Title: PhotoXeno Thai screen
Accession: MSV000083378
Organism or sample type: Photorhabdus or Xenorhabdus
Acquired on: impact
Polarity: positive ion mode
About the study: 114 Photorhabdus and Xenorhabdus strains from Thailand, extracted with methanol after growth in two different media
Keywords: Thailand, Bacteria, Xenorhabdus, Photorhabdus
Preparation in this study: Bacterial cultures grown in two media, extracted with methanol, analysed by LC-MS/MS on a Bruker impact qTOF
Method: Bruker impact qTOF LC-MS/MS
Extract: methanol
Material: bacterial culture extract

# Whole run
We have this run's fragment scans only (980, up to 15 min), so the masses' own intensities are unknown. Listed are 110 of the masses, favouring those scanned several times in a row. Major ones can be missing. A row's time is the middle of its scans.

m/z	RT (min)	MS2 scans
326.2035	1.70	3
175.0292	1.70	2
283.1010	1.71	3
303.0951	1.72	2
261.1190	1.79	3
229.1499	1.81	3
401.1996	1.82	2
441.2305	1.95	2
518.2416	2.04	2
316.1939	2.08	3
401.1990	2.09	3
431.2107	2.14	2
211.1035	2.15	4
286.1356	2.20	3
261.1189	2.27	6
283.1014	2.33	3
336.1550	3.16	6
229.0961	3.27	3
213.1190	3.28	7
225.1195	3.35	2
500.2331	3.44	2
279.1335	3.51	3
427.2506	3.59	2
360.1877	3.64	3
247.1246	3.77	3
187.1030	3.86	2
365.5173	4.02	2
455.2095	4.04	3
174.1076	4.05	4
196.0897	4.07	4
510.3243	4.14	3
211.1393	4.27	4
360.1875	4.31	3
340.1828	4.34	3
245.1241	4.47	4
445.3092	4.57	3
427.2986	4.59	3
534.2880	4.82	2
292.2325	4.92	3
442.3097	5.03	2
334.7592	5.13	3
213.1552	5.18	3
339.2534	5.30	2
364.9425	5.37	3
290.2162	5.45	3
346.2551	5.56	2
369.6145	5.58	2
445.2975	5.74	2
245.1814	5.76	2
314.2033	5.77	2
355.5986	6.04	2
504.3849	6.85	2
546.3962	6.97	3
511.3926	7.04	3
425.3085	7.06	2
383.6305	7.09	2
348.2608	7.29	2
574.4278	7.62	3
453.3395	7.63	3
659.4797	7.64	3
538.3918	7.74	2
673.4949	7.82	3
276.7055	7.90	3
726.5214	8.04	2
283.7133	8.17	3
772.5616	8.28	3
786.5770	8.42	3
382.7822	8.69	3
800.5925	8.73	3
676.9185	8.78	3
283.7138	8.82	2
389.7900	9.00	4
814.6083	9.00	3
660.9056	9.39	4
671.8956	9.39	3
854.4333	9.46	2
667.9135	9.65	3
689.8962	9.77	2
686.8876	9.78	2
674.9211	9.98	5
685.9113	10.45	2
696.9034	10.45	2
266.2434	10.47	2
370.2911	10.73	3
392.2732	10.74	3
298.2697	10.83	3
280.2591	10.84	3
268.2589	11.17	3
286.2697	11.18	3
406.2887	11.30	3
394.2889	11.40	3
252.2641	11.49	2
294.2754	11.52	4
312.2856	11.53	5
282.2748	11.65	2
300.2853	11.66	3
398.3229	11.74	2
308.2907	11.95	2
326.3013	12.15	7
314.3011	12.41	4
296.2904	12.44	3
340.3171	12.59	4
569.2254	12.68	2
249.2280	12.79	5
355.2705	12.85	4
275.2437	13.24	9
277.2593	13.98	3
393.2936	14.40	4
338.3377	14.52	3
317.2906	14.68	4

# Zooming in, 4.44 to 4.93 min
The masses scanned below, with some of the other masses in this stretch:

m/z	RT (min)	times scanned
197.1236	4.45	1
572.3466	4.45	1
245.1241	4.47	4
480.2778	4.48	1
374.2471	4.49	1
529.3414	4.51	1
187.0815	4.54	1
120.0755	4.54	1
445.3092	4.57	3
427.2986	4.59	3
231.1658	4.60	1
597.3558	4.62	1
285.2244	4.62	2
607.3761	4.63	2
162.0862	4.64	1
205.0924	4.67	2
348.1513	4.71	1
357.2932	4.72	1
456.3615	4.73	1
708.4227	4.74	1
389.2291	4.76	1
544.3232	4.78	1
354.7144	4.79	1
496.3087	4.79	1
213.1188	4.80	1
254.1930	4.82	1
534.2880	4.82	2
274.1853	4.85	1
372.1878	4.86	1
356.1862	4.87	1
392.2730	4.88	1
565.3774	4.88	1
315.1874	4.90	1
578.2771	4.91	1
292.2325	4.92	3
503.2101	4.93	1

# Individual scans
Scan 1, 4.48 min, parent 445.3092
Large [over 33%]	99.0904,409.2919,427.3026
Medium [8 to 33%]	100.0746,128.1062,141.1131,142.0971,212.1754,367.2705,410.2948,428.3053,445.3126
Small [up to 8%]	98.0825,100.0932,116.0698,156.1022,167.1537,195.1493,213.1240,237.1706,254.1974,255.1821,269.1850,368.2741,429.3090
Ion formula probably C20H41N6O5+. This ion alone may not settle the call. Confidence 0.81.

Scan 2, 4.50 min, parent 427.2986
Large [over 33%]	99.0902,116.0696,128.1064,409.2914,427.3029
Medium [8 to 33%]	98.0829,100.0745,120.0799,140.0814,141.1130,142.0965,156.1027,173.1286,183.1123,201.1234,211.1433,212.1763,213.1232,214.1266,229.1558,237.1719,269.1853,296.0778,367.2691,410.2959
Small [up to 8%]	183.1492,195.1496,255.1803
Fragment formulas: 409.2914 C20H37N6O3+, 213.1232 C10H17N2O3+, 128.1064 C7H14NO+, 116.0696 C5H10NO2+, 100.0745 C5H10NO+, 99.0902 C5H11N2+. Tentatively leupeptin, CC(=O)NC(CC(C)C)C(=O)NC(CC(C)C)C(=O)NC(C=O)CCCNC(=N)N or a related isomer (C20H38N6O4, [M+H]+). Confidence 0.69.

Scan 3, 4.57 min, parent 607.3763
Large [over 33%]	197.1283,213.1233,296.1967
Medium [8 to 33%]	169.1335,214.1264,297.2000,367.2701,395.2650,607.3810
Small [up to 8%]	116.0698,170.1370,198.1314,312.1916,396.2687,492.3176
Assigned product ions: 213.1233 C10H17N2O3+, 197.1283 C10H17N2O2+, 169.1335 C9H17N2O+. Tentatively CC(C)C(NC(=O)C1CCCN1)C(=O)NC(C(=O)NC(C(=O)N1CCCC1C(=O)N1CCCC1C(=O)O)C(C)C)C(C)C or a related isomer (C30H50N6O7, [M+H]+). Confidence 0.65. Likely class: Polypeptides.

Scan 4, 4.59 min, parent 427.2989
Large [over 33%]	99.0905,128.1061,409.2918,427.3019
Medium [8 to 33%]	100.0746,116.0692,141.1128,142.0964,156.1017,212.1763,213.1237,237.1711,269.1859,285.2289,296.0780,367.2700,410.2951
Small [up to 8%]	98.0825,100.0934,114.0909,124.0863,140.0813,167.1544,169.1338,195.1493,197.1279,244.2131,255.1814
Assigned ions: 409.2918 C20H37N6O3+, 99.0905 C5H11N2+. Likely leupeptin, CC(=O)NC(CC(C)C)C(=O)NC(CC(C)C)C(=O)NC(C=O)CCCNC(=N)N or a close isomer (C20H38N6O4, [M+H]+). Confidence 0.77. Likely class: Carboxylic acids and derivatives.
Ranked candidates for C20H38N6O4 [M+H]+: leupeptin, CC(=O)NC(CC(C)C)C(=O)NC(CC(C)C)C(=O)NC(C=O)CCCNC(=N)N 0.23; Acetyl-leucyl-isoleucyl-argininal, CCC(C)C(NC(=O)C(CC(C)C)NC(C)=O)C(=O)NC(C=O)CCCNC(=N)N 0.03; other 0.74

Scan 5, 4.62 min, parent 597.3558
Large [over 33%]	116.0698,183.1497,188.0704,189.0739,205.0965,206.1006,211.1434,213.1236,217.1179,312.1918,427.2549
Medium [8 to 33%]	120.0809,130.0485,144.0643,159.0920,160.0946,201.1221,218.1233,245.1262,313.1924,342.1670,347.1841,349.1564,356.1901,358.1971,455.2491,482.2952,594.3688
C28H49N6O8+; most likely C28H48N6O8 as [M+H]+. No structure assigned. A better scan would help confirm this. Confidence 0.88.

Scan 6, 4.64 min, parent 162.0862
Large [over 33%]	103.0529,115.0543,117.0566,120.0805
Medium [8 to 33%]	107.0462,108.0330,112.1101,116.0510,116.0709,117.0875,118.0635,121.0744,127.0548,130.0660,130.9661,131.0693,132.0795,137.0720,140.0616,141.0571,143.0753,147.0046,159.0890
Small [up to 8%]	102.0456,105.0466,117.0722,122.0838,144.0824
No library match. No confident formula. Fragments with one fitting formula: 116.0709 C5H10NO2+.

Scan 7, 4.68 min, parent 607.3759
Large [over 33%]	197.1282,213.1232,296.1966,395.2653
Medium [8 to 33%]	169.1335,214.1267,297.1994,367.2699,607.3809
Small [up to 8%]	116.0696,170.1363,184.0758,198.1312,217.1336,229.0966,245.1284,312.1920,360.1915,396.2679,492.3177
Peaks explained: 213.1232 C10H17N2O3+, 197.1282 C10H17N2O2+, 169.1335 C9H17N2O+, 116.0696 C5H10NO2+. Tentatively CC(C)C(NC(=O)C1CCCN1)C(=O)NC(C(=O)NC(C(=O)N1CCCC1C(=O)N1CCCC1C(=O)O)C(C)C)C(C)C or a related isomer (C30H50N6O7, [M+H]+). Confidence 0.65. Likely class: Polypeptides.

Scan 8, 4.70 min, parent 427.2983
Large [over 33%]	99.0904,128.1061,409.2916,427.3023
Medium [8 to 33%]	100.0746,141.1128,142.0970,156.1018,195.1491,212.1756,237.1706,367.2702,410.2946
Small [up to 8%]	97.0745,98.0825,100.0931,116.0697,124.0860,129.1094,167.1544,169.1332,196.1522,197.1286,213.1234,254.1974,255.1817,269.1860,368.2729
Assigned ions: 409.2916 C20H37N6O3+, 99.0904 C5H11N2+. Likely leupeptin, CC(=O)NC(CC(C)C)C(=O)NC(CC(C)C)C(=O)NC(C=O)CCCNC(=N)N or a close isomer (C20H38N6O4, [M+H]+). Confidence 0.79. Likely class: Carboxylic acids and derivatives.
Ranked candidates for C20H38N6O4 [M+H]+: leupeptin, CC(=O)NC(CC(C)C)C(=O)NC(CC(C)C)C(=O)NC(C=O)CCCNC(=N)N 0.24; Acetyl-leucyl-isoleucyl-argininal, CCC(C)C(NC(=O)C(CC(C)C)NC(C)=O)C(=O)NC(C=O)CCCNC(=N)N 0.03; other 0.73

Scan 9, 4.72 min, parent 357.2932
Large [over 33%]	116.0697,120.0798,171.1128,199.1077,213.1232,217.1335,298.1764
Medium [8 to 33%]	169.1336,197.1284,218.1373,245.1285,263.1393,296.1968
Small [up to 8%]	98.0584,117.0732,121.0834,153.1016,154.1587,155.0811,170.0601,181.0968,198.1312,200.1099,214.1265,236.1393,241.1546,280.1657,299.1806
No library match. No confident formula. Fragments with one fitting formula: 154.1587 C10H20N+, 116.0697 C5H10NO2+.

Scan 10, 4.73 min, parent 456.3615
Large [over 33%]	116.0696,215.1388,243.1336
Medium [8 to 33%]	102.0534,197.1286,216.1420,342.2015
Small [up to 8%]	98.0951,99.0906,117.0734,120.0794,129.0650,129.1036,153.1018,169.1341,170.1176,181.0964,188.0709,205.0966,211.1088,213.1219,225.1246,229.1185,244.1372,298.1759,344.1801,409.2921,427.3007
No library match. No confident formula. Fragments with one fitting formula: 116.0696 C5H10NO2+, 102.0534 C4H8NO2+.

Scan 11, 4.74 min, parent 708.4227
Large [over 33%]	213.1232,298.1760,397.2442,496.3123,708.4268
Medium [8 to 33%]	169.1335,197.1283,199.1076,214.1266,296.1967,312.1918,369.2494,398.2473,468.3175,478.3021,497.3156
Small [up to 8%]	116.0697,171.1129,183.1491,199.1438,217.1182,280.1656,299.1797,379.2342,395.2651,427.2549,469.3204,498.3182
Assigned product ions: 213.1232 C10H17N2O3+, 199.1076 C9H15N2O3+, 197.1283 C10H17N2O2+. Likely CC(C)C(NC(=O)C(NC(=O)C1CCCN1C(=O)C(N)C(C)O)C(C)C)C(=O)NC(C(=O)N1CCCC1C(=O)N1CCCC1C(=O)O)C(C)C or a close isomer (C34H57N7O9, [M+H]+). Confidence 0.79.

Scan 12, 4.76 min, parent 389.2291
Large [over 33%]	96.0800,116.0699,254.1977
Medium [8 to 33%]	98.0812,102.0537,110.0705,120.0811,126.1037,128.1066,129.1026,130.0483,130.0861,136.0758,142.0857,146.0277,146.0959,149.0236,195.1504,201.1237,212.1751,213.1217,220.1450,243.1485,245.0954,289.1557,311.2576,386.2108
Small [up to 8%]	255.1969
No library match. No confident formula. Fragments with one fitting formula: 116.0699 C5H10NO2+, 102.0537 C4H8NO2+.

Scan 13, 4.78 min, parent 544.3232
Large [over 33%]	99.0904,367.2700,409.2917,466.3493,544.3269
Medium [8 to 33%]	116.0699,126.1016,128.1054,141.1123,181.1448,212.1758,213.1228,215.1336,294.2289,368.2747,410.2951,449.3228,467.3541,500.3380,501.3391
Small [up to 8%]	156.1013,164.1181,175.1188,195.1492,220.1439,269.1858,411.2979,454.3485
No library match. No confident formula. Fragments with one fitting formula: 116.0699 C5H10NO2+, 99.0904 C5H11N2+.

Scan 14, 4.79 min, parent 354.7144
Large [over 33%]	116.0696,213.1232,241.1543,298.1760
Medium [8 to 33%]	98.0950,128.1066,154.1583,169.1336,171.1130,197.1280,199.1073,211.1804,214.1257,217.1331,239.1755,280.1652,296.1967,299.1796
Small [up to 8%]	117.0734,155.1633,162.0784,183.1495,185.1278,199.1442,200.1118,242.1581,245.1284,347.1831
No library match. No confident formula. Fragments with one fitting formula: 154.1583 C10H20N+, 116.0696 C5H10NO2+, 98.0950 C6H12N+.

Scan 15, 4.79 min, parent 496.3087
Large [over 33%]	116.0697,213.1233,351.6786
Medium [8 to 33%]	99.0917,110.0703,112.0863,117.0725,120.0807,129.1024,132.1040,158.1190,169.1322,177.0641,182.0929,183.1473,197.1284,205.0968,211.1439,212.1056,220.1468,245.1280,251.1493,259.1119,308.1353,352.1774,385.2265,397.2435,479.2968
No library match. No confident formula. Fragments with one fitting formula: 116.0697 C5H10NO2+, 99.0917 C5H11N2+.

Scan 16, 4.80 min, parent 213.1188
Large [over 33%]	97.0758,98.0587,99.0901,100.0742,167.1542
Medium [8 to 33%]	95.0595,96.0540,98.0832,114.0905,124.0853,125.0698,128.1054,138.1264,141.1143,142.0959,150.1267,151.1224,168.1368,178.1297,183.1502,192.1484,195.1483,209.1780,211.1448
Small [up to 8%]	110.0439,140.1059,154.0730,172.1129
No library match. No confident formula. Fragments with one fitting formula: 99.0901 C5H11N2+.

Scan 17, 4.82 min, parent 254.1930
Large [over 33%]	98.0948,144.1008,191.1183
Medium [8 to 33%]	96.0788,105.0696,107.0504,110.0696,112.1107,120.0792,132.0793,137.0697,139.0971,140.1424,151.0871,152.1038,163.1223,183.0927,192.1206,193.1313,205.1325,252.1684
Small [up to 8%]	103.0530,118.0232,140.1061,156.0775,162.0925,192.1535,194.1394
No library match. No confident formula. Fragments with one fitting formula: 140.1424 C9H18N+, 112.1107 C7H14N+, 98.0948 C6H12N+.

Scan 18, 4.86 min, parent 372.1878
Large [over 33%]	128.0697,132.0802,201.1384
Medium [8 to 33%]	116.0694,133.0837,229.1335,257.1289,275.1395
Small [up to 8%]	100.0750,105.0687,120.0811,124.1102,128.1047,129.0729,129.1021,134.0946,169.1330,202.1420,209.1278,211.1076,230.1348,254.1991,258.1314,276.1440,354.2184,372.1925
Fragments: 132.0802 C9H10N+, 128.0697 C6H10NO2+. Ion formula probably C20H26N3O4+. Confidence 0.65.

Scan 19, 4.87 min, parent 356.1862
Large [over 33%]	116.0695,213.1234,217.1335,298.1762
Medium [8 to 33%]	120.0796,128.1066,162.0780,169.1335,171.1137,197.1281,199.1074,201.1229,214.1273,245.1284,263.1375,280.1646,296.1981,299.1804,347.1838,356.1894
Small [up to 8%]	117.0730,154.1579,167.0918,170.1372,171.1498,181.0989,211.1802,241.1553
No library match. No confident formula. Fragments with one fitting formula: 154.1579 C10H20N+, 116.0695 C5H10NO2+.

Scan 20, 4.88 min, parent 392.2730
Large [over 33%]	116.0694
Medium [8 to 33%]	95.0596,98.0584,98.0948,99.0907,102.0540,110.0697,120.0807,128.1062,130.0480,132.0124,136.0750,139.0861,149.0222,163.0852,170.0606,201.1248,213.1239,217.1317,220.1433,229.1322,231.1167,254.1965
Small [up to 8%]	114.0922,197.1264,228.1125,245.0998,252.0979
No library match. No confident formula. Fragments with one fitting formula: 116.0694 C5H10NO2+, 102.0540 C4H8NO2+, 99.0907 C5H11N2+, 98.0948 C6H12N+.

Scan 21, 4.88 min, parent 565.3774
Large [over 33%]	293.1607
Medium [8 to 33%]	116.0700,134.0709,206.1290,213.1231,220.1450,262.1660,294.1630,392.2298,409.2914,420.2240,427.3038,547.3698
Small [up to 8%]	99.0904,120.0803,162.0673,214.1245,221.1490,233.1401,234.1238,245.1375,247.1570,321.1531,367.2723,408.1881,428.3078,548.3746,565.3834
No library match. Formula candidates: C31H53N2O7+ 0.14. Neutral losses: H2O to 547.3698. Fragments with one fitting formula: 116.0700 C5H10NO2+.

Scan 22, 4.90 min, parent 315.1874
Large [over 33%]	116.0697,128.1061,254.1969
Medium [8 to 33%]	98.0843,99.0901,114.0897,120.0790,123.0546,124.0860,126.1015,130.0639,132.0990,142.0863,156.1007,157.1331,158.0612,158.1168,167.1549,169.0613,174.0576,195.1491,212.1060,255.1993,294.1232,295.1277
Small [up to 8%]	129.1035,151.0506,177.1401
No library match. No confident formula. Fragments with one fitting formula: 167.1549 C10H19N2+, 116.0697 C5H10NO2+, 99.0901 C5H11N2+.

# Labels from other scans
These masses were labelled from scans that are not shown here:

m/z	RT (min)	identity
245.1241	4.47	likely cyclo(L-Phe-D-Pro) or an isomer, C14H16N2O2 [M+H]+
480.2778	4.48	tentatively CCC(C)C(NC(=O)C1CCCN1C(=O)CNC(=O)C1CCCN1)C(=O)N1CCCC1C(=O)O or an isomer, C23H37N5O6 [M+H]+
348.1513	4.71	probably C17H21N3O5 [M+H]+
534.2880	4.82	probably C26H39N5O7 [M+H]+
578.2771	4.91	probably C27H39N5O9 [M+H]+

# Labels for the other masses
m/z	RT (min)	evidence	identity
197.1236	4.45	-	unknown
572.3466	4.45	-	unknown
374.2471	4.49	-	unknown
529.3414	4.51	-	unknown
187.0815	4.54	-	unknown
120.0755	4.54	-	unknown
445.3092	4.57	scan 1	tentatively C20H41N6O5+
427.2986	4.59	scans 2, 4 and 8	likely leupeptin or an isomer, C20H38N6O4 [M+H]+
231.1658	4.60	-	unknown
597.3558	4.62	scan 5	probably C28H48N6O8 [M+H]+
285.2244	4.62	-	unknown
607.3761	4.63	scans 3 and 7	tentatively CC(C)C(NC(=O)C1CCCN1)C(=O)NC(C(=O)NC(C(=O)N1CCCC1C(=O)N1CCCC1C(=O)O)C(C)C)C(C)C or an isomer, C30H50N6O7 [M+H]+
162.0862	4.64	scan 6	unknown
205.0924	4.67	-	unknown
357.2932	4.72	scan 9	unknown
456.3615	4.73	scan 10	unknown
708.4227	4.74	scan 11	likely CC(C)C(NC(=O)C(NC(=O)C1CCCN1C(=O)C(N)C(C)O)C(C)C)C(=O)NC(C(=O)N1CCCC1C(=O)N1CCCC1C(=O)O)C(C)C or an isomer, C34H57N7O9 [M+H]+
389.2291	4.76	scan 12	unknown
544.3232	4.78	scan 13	unknown
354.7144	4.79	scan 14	unknown
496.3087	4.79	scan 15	unknown
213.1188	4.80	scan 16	unknown
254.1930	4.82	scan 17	unknown
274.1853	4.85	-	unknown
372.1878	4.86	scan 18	tentatively C20H26N3O4+
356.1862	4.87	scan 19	unknown
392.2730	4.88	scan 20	unknown
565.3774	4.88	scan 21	unknown
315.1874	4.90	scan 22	unknown
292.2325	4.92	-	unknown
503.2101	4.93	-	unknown